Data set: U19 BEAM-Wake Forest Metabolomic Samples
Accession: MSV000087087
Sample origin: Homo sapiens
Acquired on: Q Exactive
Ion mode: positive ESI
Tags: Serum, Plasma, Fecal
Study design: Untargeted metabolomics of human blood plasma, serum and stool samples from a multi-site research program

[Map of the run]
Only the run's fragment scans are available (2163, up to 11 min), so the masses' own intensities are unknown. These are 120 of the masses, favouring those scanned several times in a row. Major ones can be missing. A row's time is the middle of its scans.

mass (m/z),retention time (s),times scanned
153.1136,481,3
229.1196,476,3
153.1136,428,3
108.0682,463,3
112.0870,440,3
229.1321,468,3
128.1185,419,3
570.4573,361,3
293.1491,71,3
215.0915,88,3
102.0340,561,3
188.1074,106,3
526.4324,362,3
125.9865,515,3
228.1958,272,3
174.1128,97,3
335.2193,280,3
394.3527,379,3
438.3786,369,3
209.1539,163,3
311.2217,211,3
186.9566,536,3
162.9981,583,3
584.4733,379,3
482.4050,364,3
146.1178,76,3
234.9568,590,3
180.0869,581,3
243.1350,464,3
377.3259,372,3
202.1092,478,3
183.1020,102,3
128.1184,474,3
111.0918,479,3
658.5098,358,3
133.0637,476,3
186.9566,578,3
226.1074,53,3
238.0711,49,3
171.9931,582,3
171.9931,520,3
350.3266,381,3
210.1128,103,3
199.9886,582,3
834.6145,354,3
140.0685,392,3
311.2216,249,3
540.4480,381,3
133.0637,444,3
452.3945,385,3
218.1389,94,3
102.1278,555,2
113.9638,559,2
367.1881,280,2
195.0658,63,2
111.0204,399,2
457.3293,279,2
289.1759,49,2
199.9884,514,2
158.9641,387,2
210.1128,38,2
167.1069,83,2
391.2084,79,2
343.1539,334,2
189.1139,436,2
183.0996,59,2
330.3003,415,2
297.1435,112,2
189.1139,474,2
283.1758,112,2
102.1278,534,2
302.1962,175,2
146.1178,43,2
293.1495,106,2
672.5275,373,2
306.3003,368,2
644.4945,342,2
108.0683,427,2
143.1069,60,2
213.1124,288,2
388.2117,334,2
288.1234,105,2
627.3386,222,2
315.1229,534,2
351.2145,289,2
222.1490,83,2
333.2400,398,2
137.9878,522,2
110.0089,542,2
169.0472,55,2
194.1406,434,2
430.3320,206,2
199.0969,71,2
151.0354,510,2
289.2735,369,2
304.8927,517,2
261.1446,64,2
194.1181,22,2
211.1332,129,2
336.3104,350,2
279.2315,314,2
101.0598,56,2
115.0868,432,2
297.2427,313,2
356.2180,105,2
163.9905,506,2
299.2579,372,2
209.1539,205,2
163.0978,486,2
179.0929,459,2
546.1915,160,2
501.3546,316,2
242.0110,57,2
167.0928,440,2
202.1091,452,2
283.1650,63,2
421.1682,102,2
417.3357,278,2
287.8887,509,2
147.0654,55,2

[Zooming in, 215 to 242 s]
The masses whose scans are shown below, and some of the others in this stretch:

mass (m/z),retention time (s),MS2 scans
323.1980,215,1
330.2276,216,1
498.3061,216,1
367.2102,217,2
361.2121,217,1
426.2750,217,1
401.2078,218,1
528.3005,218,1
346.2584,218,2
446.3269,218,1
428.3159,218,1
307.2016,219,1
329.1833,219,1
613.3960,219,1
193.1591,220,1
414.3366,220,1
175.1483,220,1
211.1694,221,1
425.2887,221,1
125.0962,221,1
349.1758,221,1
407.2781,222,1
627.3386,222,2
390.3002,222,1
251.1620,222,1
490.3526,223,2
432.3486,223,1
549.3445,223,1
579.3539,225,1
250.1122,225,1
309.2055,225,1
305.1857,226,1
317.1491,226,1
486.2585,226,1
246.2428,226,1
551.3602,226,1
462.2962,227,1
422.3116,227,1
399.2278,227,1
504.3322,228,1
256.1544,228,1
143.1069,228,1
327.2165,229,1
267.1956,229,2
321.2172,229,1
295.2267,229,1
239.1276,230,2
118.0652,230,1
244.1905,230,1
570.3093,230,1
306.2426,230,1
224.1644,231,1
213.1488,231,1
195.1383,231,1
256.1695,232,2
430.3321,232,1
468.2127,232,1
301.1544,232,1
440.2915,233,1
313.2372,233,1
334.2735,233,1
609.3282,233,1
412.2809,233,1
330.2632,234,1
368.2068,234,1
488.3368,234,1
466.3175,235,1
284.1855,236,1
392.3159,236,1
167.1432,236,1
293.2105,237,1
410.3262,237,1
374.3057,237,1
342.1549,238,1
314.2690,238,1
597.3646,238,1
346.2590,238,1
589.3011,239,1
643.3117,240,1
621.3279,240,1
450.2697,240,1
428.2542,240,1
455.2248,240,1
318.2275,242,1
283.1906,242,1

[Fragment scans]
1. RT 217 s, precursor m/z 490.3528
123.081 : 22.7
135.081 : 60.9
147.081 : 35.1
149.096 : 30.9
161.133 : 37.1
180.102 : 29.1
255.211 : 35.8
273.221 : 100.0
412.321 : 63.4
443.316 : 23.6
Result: The ion is C29H48NO5+. Estimated probability 0.97. Class: Steroids and steroid derivatives.
Peak formulas, by exact mass: 123.081 C8H11O+; 135.081 C9H11O+; 147.081 C10H11O+; 149.096 C10H13O+; 161.133 C12H17+; 180.102 C10H14NO2+; 255.211 C19H27+; 273.221 C19H29O+; 412.321 C27H42NO2+ (C2H6O3 lost); 443.316 C28H43O4+ (CH5NO lost)

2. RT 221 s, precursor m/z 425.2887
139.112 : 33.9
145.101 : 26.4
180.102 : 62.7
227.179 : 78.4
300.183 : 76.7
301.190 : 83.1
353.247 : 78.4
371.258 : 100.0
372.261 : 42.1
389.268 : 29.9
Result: Mass differences fit 2 H2O to 389.268, 3 H2O to 371.258. Low-mass fragments fit 145.101 C11H13+, 139.112 C9H15O+.

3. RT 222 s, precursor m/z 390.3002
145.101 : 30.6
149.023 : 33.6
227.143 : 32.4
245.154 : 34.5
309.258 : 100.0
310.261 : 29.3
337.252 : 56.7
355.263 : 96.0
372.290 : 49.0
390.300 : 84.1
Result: The ion is C24H40NO3+. Estimated probability 0.98. Class: Steroids and steroid derivatives.
Peak formulas, by exact mass: 145.101 C11H13+; 149.023 C8H5O3+; 245.154 C16H21O2+; 309.258 C23H33+; 337.252 C24H33O+ (2 H2O + NH3 lost); 355.263 C24H35O2+ (H2O + NH3 lost); 372.290 C24H38NO2+ (H2O lost); 390.300 C24H40NO3+ (precursor)

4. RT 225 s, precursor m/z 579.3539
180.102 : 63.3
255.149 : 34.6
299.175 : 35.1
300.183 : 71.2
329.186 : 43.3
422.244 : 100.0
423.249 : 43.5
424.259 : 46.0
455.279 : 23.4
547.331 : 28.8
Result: No annotation.

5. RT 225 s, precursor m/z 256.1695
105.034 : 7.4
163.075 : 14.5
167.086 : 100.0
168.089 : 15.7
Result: The ion is C17H22NO+. Estimated probability 1.00.
Peak formulas, by exact mass: 105.034 C7H5O+; 167.086 C13H11+ (C4H11NO lost)

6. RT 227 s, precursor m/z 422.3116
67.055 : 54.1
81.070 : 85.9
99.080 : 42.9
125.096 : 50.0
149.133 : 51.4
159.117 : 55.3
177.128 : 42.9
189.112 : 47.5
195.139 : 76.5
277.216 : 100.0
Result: The ion is C21H44NO7+. Estimated probability 0.97. Class: Fatty Acyls.
Peak formulas, by exact mass: 67.055 C5H7+; 81.070 C6H9+; 99.080 C6H11O+; 125.096 C8H13O+; 149.133 C11H17+; 159.117 C12H15+; 177.128 C12H17O+; 189.112 C9H17O4+; 195.139 C12H19O2+; 277.216 C18H29O2+

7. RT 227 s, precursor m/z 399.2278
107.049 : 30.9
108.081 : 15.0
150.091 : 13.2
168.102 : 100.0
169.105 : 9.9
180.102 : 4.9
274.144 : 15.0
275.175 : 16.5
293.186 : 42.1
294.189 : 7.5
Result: Ion C23H31N2O4+, likely [M+H]+ of C23H30N2O4; structure open. Estimated probability 0.85.
Peak formulas, by exact mass: 107.049 C7H7O+; 108.081 C7H10N+; 150.091 C9H12NO+; 168.102 C9H14NO2+; 180.102 C10H14NO2+; 274.144 C16H20NO3+; 275.175 C16H23N2O2+; 293.186 C16H25N2O3+

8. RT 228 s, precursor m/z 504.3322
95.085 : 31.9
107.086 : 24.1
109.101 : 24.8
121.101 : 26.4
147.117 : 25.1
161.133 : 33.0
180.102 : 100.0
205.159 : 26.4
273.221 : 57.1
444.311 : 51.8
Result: Best ion formula, uncertain: C29H46NO6+. Estimated probability 0.86.
Peak formulas, by exact mass: 95.085 C7H11+; 107.086 C8H11+; 109.101 C8H13+; 121.101 C9H13+; 147.117 C11H15+; 161.133 C12H17+; 180.102 C10H14NO2+; 205.159 C14H21O+; 273.221 C19H29O+; 444.311 C27H42NO4+ (C2H4O2 lost)

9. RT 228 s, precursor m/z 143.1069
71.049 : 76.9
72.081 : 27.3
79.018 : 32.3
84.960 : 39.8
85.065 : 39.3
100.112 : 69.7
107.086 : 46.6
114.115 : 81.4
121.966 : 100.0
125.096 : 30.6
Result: Best ion formula, uncertain: C8H15O2+. Much of the strong signal is not assigned to this ion.

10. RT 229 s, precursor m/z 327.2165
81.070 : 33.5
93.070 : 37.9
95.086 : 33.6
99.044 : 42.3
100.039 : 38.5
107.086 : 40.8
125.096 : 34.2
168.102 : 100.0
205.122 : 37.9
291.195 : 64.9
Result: Mass differences fit 2 H2O to 291.195. Low-mass fragments fit 125.096 C8H13O+, 107.086 C8H11+, 100.039 C4H6NO2+, 99.044 C5H7O2+, 95.086 C7H11+, 93.070 C7H9+, 81.070 C6H9+.

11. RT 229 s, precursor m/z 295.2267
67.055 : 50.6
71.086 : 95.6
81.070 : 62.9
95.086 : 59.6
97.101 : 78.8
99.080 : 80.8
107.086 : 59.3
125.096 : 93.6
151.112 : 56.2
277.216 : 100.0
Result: The ion is C18H31O3+. Estimated probability 1.00. Class: Fatty Acyls.
Peak formulas, by exact mass: 67.055 C5H7+; 71.086 C5H11+; 81.070 C6H9+; 95.086 C7H11+; 97.101 C7H13+; 99.080 C6H11O+; 107.086 C8H11+; 125.096 C8H13O+; 151.112 C10H15O+; 277.216 C18H29O2+ (H2O lost)

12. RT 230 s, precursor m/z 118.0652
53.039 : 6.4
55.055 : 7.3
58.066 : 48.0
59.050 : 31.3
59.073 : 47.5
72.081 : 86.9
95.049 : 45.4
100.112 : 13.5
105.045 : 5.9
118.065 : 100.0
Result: The ion is C8H8N+.

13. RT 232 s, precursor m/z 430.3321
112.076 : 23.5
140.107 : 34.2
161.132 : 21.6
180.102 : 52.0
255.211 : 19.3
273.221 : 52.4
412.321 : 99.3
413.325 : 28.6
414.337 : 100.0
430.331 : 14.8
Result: The ion is C27H44NO3+. Estimated probability 1.00.
Peak formulas, by exact mass: 112.076 C6H10NO+; 140.107 C8H14NO+; 161.132 C12H17+; 180.102 C10H14NO2+; 255.211 C19H27+; 273.221 C19H29O+; 412.321 C27H42NO2+ (H2O lost); 430.331 C27H44NO3+ (precursor)

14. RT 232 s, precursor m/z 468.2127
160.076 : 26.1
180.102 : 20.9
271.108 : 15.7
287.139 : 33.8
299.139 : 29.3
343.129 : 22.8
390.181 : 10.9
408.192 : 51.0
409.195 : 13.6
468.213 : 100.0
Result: Ion C25H30N3O6+, likely [M+H]+ of C25H29N3O6; structure open. Estimated probability 0.96. Class: Tetrapyrroles and derivatives.
Peak formulas, by exact mass: 160.076 C10H10NO+; 180.102 C10H14NO2+; 271.108 C15H15N2O3+; 287.139 C16H19N2O3+; 299.139 C17H19N2O3+; 343.129 C18H19N2O5+; 390.181 C23H24N3O3+ (C2H6O3 lost); 408.192 C23H26N3O4+ (C2H4O2 lost); 468.213 C25H30N3O6+ (precursor)

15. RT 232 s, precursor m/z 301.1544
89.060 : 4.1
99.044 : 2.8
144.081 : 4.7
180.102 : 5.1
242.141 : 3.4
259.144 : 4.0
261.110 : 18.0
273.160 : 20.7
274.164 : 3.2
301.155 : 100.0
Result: Mass differences fit CO to 273.160, C2H2O to 259.144. Low-mass fragments fit 144.081 C10H10N+, 99.044 C5H7O2+, 89.060 C4H9O2+. Commonly read as 89.060 (polyethylene glycol unit), though other structures fit.

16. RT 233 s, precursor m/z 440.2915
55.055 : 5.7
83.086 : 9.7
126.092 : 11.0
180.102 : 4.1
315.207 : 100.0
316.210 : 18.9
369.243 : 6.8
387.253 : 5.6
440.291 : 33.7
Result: Low-mass fragments fit 126.092 C7H12NO+, 83.086 C6H11+, 55.055 C4H7+. Candidate ion formulas, none certain: C26H38N3O3+, score 0.20.

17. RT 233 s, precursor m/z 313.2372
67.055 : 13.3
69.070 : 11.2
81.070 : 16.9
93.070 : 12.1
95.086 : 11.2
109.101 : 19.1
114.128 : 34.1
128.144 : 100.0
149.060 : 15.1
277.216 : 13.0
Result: Ion C18H33O4+, likely [M+H]+ of C18H32O4; structure open. Much of the strong signal is not assigned to this ion.

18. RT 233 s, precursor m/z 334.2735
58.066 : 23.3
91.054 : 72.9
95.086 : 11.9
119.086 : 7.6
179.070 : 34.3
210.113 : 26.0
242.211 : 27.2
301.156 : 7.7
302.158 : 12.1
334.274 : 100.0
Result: Ion C21H36NO2+, likely [M]+ of C21H36NO2; structure open. Estimated probability 0.91.
Structure candidates for C21H36NO2 [M]+, most likely first: 0.18 C[N+](C)(CCCCCCCCCCCC(=O)O)Cc1ccccc1 (in silico); 0.82 not listed
Peak formulas, by exact mass: 58.066 C3H8N+; 91.054 C7H7+; 95.086 C7H11+; 119.086 C9H11+; 242.211 C14H28NO2+ (C7H8 lost); 334.274 C21H36NO2+ (precursor)

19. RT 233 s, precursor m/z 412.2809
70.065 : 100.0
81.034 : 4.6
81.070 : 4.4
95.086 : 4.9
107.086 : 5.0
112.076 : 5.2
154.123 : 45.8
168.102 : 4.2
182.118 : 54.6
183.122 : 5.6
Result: Candidate ion formulas, none certain: C21H38N3O5+, score 0.67. If right, neutral C21H37N3O5, [M+H]+. If C21H38N3O5+: assigned product ions: 182.118 C10H16NO2+, 168.102 C9H14NO2+, 154.123 C9H16NO+, 112.076 C6H10NO+, 107.086 C8H11+, 95.086 C7H11+, 81.070 C6H9+, 81.034 C5H5O+, 70.065 C4H8N+.

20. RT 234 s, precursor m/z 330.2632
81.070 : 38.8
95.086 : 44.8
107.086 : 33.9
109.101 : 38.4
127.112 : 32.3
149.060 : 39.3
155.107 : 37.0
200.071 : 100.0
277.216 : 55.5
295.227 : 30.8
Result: Appears at about the same time as scan 17, and together they fit one molecule, C18H32O4, as [M+H]+ there and [M+NH4]+ here. So this ion is probably C18H36NO4+.
Peak formulas, by exact mass: 81.070 C6H9+; 95.086 C7H11+; 107.086 C8H11+; 109.101 C8H13+; 127.112 C8H15O+; 149.060 C9H9O2+; 155.107 C9H15O2+; 277.216 C18H29O2+ (2 H2O + NH3 lost); 295.227 C18H31O3+ (H2O + NH3 lost)

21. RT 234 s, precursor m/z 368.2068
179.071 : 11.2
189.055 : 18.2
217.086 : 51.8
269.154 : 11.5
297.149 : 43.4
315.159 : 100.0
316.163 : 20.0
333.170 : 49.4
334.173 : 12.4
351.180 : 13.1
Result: Ion C19H30NO6+, likely [M+NH4]+ of C19H26O6; structure open. Estimated probability 0.97.
Peak formulas, by exact mass: 179.071 C10H11O3+; 189.055 C11H9O3+; 269.154 C18H21O2+; 297.149 C19H21O3+; 315.159 C19H23O4+ (2 H2O + NH3 lost); 333.170 C19H25O5+ (H2O + NH3 lost); 351.180 C19H27O6+ (NH3 lost)

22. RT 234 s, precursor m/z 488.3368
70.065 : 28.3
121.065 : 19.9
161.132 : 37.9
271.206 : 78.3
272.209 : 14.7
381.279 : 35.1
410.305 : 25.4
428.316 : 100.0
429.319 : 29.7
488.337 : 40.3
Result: The ion is C29H46NO5+. Estimated probability 1.00. Class: Steroids and steroid derivatives.
Peak formulas, by exact mass: 70.065 C4H8N+; 121.065 C8H9O+; 161.132 C12H17+; 271.206 C19H27O+; 381.279 C26H37O2+; 410.305 C27H40NO2+ (C2H6O3 lost); 428.316 C27H42NO3+ (C2H4O2 lost); 488.337 C29H46NO5+ (precursor)

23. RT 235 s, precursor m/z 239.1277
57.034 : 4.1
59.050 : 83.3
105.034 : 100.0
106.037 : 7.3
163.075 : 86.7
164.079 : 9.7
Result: Ion C13H19O4+, likely [M+H]+ of C13H18O4; structure open. Estimated probability 0.99. Class: Benzene and substituted derivatives.
Structure candidates for C13H18O4 [M+H]+, most likely first: 0.05 1-(1-hydroxypropan-2-yloxy)propan-2-yl benzoate, CC(CO)OCC(C)OC(=O)c1ccccc1; 0.04 3-(3-hydroxypropoxy)propyl benzoate, O=C(OCCCOCCCO)c1ccccc1; 0.03 1-(2-hydroxypropoxy)propan-2-yl benzoate, CC(O)COCC(C)OC(=O)c1ccccc1; 0.88 not listed
Peak formulas, by exact mass: 57.034 C3H5O+; 59.050 C3H7O+; 105.034 C7H5O+; 163.075 C10H11O2+ (C3H8O2 lost)

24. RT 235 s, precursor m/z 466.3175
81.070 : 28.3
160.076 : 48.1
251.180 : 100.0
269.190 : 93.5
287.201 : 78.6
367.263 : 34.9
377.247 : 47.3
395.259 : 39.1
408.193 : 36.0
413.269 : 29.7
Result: Best ion formula, uncertain: C26H44NO6+. Estimated probability 0.64.
Peak formulas, by exact mass: 81.070 C6H9+; 160.076 C10H10NO+; 251.180 C19H23+; 287.201 C19H27O2+; 367.263 C25H35O2+; 377.247 C26H33O2+; 395.259 C26H35O3+; 413.269 C26H37O4+ (2 H2O + NH3 lost)

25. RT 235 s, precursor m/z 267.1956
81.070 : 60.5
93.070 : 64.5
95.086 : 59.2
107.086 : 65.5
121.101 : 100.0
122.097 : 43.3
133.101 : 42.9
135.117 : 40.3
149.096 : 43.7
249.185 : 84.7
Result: The ion is C16H27O3+. Estimated probability 1.00.
Peak formulas, by exact mass: 81.070 C6H9+; 93.070 C7H9+; 95.086 C7H11+; 107.086 C8H11+; 121.101 C9H13+; 133.101 C10H13+; 135.117 C10H15+; 149.096 C10H13O+; 249.185 C16H25O2+ (H2O lost)

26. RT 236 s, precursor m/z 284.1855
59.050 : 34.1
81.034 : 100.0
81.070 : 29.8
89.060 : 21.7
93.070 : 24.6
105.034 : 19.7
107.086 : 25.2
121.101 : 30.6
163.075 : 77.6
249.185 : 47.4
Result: Ion C15H26NO4+, likely [M+NH4]+ of C15H22O4; structure open. Estimated probability 0.83.
Peak formulas, by exact mass: 59.050 C3H7O+; 81.034 C5H5O+; 81.070 C6H9+; 93.070 C7H9+; 105.034 C7H5O+; 107.086 C8H11+; 121.101 C9H13+

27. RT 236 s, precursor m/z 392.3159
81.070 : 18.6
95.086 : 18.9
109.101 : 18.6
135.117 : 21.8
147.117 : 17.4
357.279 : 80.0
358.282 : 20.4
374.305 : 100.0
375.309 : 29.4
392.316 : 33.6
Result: The ion is C24H42NO3+. Estimated probability 1.00. Class: Steroids and steroid derivatives.
Peak formulas, by exact mass: 81.070 C6H9+; 95.086 C7H11+; 109.101 C8H13+; 135.117 C10H15+; 147.117 C11H15+; 357.279 C24H37O2+ (H2O + NH3 lost); 374.305 C24H40NO2+ (H2O lost); 392.316 C24H42NO3+ (precursor)

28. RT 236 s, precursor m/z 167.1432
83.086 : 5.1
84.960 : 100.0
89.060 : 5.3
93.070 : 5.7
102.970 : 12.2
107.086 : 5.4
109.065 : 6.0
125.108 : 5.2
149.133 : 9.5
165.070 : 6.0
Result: Ion C11H19O+, likely [M+H]+ of C11H18O; structure open.

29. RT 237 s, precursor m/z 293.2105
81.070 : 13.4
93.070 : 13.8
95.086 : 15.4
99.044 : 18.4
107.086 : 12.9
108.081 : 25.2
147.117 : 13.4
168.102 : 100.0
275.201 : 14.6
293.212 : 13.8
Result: The ion is C18H29O3+. Estimated probability 0.97.
Peak formulas, by exact mass: 81.070 C6H9+; 93.070 C7H9+; 95.086 C7H11+; 99.044 C5H7O2+; 107.086 C8H11+; 147.117 C11H15+; 275.201 C18H27O2+ (H2O lost); 293.212 C18H29O3+ (precursor)

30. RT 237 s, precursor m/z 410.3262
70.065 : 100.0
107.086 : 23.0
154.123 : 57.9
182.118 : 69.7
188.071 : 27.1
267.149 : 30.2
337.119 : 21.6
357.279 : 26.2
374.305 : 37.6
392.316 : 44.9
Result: Best ion formula, uncertain: C24H44NO4+. Estimated probability 0.64.
Peak formulas, by exact mass: 70.065 C4H8N+; 107.086 C8H11+; 154.123 C9H16NO+; 182.118 C10H16NO2+; 357.279 C24H37O2+ (2 H2O + NH3 lost); 374.305 C24H40NO2+ (2 H2O lost); 392.316 C24H42NO3+ (H2O lost)

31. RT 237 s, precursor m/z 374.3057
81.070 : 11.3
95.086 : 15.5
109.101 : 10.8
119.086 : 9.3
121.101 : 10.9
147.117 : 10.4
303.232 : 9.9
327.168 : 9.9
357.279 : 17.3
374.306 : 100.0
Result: Best ion formula, uncertain: C24H40NO2+. This ion alone may not settle the call. Estimated probability 0.89.
Peak formulas, by exact mass: 81.070 C6H9+; 95.086 C7H11+; 109.101 C8H13+; 119.086 C9H11+; 121.101 C9H13+; 147.117 C11H15+; 303.232 C20H31O2+ (C4H9N lost); 357.279 C24H37O2+ (NH3 lost); 374.306 C24H40NO2+ (precursor)

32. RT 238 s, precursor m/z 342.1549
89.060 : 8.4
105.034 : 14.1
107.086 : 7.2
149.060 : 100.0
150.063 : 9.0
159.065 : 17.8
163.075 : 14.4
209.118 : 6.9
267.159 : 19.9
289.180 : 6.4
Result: Ion C16H24NO7+, likely [M+NH4]+ of C16H20O7; structure open. Estimated probability 0.96.
Peak formulas, by exact mass: 89.060 C4H9O2+; 105.034 C7H5O+; 107.086 C8H11+; 149.060 C9H9O2+; 159.065 C7H11O4+; 163.075 C10H11O2+; 209.118 C12H17O3+; 267.159 C15H23O4+ (CHNO3 lost)

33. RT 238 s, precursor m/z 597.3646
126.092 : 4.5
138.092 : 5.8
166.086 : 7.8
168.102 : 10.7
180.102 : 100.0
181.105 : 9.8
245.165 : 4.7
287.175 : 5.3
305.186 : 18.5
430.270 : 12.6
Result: Tentatively Stercobilinogen, CCC1C(=O)NC(Cc2[nH]c(Cc3[nH]c(CC4NC(=O)C(C)C4CC)c(C)c3CCC(=O)O)c(CCC(=O)O)c2C)C1C (C33H48N4O6, [M+H]+). Estimated probability 0.60. Class: Tetrapyrroles and derivatives.
Structure candidates for C33H48N4O6 [M+H]+, most likely first: 0.60 Stercobilinogen, CCC1C(=O)NC(Cc2[nH]c(Cc3[nH]c(CC4NC(=O)C(C)C4CC)c(C)c3CCC(=O)O)c(CCC(=O)O)c2C)C1C; 0.40 not listed
Peak formulas, by exact mass: 126.092 C7H12NO+; 138.092 C8H12NO+; 166.086 C9H12NO2+; 168.102 C9H14NO2+; 180.102 C10H14NO2+; 245.165 C15H21N2O+; 287.175 C17H23N2O2+; 305.186 C17H25N2O3+; 430.270 C24H36N3O4+

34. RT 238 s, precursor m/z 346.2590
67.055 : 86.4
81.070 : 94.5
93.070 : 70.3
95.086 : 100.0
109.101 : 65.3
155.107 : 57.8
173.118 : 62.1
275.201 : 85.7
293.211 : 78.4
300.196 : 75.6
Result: The ion is C18H36NO5+. Estimated probability 1.00.
Peak formulas, by exact mass: 67.055 C5H7+; 81.070 C6H9+; 93.070 C7H9+; 95.086 C7H11+; 109.101 C8H13+; 155.107 C9H15O2+; 173.118 C9H17O3+; 275.201 C18H27O2+; 293.211 C18H29O3+ (2 H2O + NH3 lost)

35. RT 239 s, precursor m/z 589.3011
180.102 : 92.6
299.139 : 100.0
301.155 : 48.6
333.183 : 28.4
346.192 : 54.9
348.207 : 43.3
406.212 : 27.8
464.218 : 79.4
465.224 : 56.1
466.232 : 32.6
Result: Ion C33H41N4O6+, likely [M+H]+ of C33H40N4O6; structure open. Estimated probability 0.92. Class: Tetrapyrroles and derivatives.
Peak formulas, by exact mass: 180.102 C10H14NO2+; 299.139 C17H19N2O3+; 301.155 C17H21N2O3+; 333.183 C21H23N3O+•; 346.192 C22H24N3O+; 348.207 C22H26N3O+; 406.212 C24H28N3O3+; 464.218 C26H30N3O5+

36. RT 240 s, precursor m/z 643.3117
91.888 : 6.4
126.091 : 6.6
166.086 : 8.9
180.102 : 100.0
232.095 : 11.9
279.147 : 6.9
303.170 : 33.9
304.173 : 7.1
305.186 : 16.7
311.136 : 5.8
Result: Ion C34H44N4NaO7+, likely [M+Na]+ of C34H44N4O7; structure open. This ion alone may not settle the call. Estimated probability 0.70.
Peak formulas, by exact mass: 126.091 C7H12NO+; 166.086 C9H12NO2+; 180.102 C10H14NO2+; 232.095 C11H15NNaO3+; 279.147 C16H20N2NaO+; 303.170 C17H23N2O3+; 305.186 C17H25N2O3+; 311.136 C13H19N4O5+

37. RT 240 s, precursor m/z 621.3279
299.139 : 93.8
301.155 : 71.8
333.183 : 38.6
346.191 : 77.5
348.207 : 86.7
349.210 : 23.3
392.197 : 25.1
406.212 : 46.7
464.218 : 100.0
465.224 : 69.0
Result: Appears at about the same time as scan 36, and together they fit one molecule, C34H44N4O7, as [M+Na]+ there and [M+H]+ here. That would make the ion C34H45N4O7+.
Peak formulas, by exact mass: 299.139 C17H19N2O3+; 301.155 C17H21N2O3+; 333.183 C21H23N3O+•; 346.191 C22H24N3O+; 348.207 C22H26N3O+; 392.197 C23H26N3O3+; 406.212 C24H28N3O3+; 464.218 C26H30N3O5+

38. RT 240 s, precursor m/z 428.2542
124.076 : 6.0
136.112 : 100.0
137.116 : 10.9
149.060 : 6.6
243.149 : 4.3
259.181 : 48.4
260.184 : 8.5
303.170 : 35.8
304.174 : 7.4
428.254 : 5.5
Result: Candidate ion formulas, none certain: C24H34N3O4+, score 0.61. If right, neutral C24H33N3O4, [M+H]+. If C24H34N3O4+: fragment formulas: 303.170 C17H23N2O3+, 259.181 C16H23N2O+, 243.149 C15H19N2O+, 149.060 C9H9O2+, 136.112 C9H14N+, 124.076 C7H10NO+.

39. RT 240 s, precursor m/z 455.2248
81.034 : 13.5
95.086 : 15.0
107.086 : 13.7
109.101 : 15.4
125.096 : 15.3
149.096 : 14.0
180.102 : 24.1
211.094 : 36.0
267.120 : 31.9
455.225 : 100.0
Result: Low-mass fragments fit 149.096 C10H13O+, 125.096 C8H13O+, 109.101 C8H13+, 107.086 C8H11+, 95.086 C7H11+, 81.034 C5H5O+.

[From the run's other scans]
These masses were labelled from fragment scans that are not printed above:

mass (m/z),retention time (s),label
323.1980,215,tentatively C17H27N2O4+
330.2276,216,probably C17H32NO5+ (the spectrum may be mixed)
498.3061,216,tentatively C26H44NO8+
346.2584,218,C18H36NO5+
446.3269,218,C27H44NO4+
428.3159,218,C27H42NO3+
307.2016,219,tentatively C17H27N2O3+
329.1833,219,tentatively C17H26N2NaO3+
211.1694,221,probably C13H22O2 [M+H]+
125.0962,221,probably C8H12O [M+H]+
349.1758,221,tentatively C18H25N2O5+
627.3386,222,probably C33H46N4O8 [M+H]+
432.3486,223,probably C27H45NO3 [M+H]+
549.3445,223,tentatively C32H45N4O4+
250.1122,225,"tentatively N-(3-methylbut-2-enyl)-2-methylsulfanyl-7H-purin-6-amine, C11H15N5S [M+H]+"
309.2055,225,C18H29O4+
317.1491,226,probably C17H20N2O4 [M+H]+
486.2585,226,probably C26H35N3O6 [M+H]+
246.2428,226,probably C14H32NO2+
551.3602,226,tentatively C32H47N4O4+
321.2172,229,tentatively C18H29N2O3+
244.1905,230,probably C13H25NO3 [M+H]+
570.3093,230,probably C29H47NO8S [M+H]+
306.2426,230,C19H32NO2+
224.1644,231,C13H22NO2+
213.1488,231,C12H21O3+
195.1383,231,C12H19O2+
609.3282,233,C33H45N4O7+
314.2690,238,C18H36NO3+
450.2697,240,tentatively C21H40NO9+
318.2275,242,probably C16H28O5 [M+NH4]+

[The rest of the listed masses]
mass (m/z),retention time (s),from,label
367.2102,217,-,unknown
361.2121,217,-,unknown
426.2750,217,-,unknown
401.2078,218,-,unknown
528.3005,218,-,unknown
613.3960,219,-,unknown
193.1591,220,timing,probably [M+H-H2O]+ of the molecule that gives 211.1694 (C13H22O2)
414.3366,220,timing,probably [M+H-H2O]+ of the molecule that gives 432.3486 (C27H45NO3)
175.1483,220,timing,probably [M+H-2H2O]+ of the molecule that gives 211.1694 (C13H22O2)
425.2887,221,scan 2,unknown
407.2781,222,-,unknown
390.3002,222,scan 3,C24H40NO3+
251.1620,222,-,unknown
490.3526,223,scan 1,C29H48NO5+
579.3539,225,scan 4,unknown
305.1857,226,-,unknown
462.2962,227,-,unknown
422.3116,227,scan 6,C21H44NO7+
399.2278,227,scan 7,probably C23H30N2O4 [M+H]+
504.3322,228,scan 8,tentatively C29H46NO6+
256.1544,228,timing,probably [M+NH4]+ of the molecule that gives 239.1276 (C13H18O4)
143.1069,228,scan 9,tentatively C8H15O2+ (the spectrum may be mixed)
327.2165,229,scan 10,unknown
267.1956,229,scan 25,C16H27O3+
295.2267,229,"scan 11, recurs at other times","C18H31O3+ (perhaps background, or a peak's tail)"
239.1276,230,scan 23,probably C13H18O4 [M+H]+
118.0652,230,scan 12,probably C8H8N+
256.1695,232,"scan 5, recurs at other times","C17H22NO+ (perhaps background, or a peak's tail)"
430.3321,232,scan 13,C27H44NO3+
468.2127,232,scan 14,probably C25H29N3O6 [M+H]+
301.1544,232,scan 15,unknown
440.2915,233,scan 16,unknown
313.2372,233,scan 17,probably C18H32O4 [M+H]+ (the spectrum may be mixed)
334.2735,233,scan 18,probably C21H36NO2 [M]+
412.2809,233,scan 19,unknown
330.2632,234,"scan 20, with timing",probably [M+NH4]+ of the molecule that gives 313.2372 (C18H32O4)
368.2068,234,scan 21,probably C19H26O6 [M+NH4]+
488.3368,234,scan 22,C29H46NO5+
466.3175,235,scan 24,tentatively C26H44NO6+
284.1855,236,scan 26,probably C15H22O4 [M+NH4]+
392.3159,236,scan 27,C24H42NO3+
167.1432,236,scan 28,probably C11H18O [M+H]+
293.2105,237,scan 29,C18H29O3+
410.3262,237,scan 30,tentatively C24H44NO4+
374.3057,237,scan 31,tentatively C24H40NO2+
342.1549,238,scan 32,probably C16H20O7 [M+NH4]+
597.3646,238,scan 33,"tentatively Stercobilinogen, C33H48N4O6 [M+H]+"
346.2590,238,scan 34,C18H36NO5+
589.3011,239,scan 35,probably C33H40N4O6 [M+H]+
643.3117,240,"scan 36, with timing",probably [M+Na]+ of the molecule that gives 621.3279 (C34H44N4O7)
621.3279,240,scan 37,probably C34H44N4O7 [M+H]+
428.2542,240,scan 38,unknown
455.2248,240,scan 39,unknown
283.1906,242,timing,probably [M+H-H2O]+ of the molecule that gives 318.2275 (C16H28O5)

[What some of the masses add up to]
- At 221 s, 3 masses probably come from one molecule, C13H22O2: 211.1694 [M+H]+, 193.1591 [M+H-H2O]+ and 175.1483 [M+H-2H2O]+.
- At 223 s, 2 masses probably come from one molecule, C27H45NO3: 432.3486 [M+H]+ and 414.3366 [M+H-H2O]+.
- At 230 s, 2 masses probably come from one molecule, C13H18O4: 239.1276 [M+H]+ and 256.1544 [M+NH4]+.
- At 233 s, 2 masses probably come from one molecule, C18H32O4: 313.2372 [M+H]+ and 330.2632 [M+NH4]+.
- At 240 s, 2 masses probably come from one molecule, C34H44N4O7: 621.3279 [M+H]+ and 643.3117 [M+Na]+.
- At 242 s, 2 masses probably come from one molecule, C16H28O5: 318.2275 [M+NH4]+ and 283.1906 [M+H-H2O]+.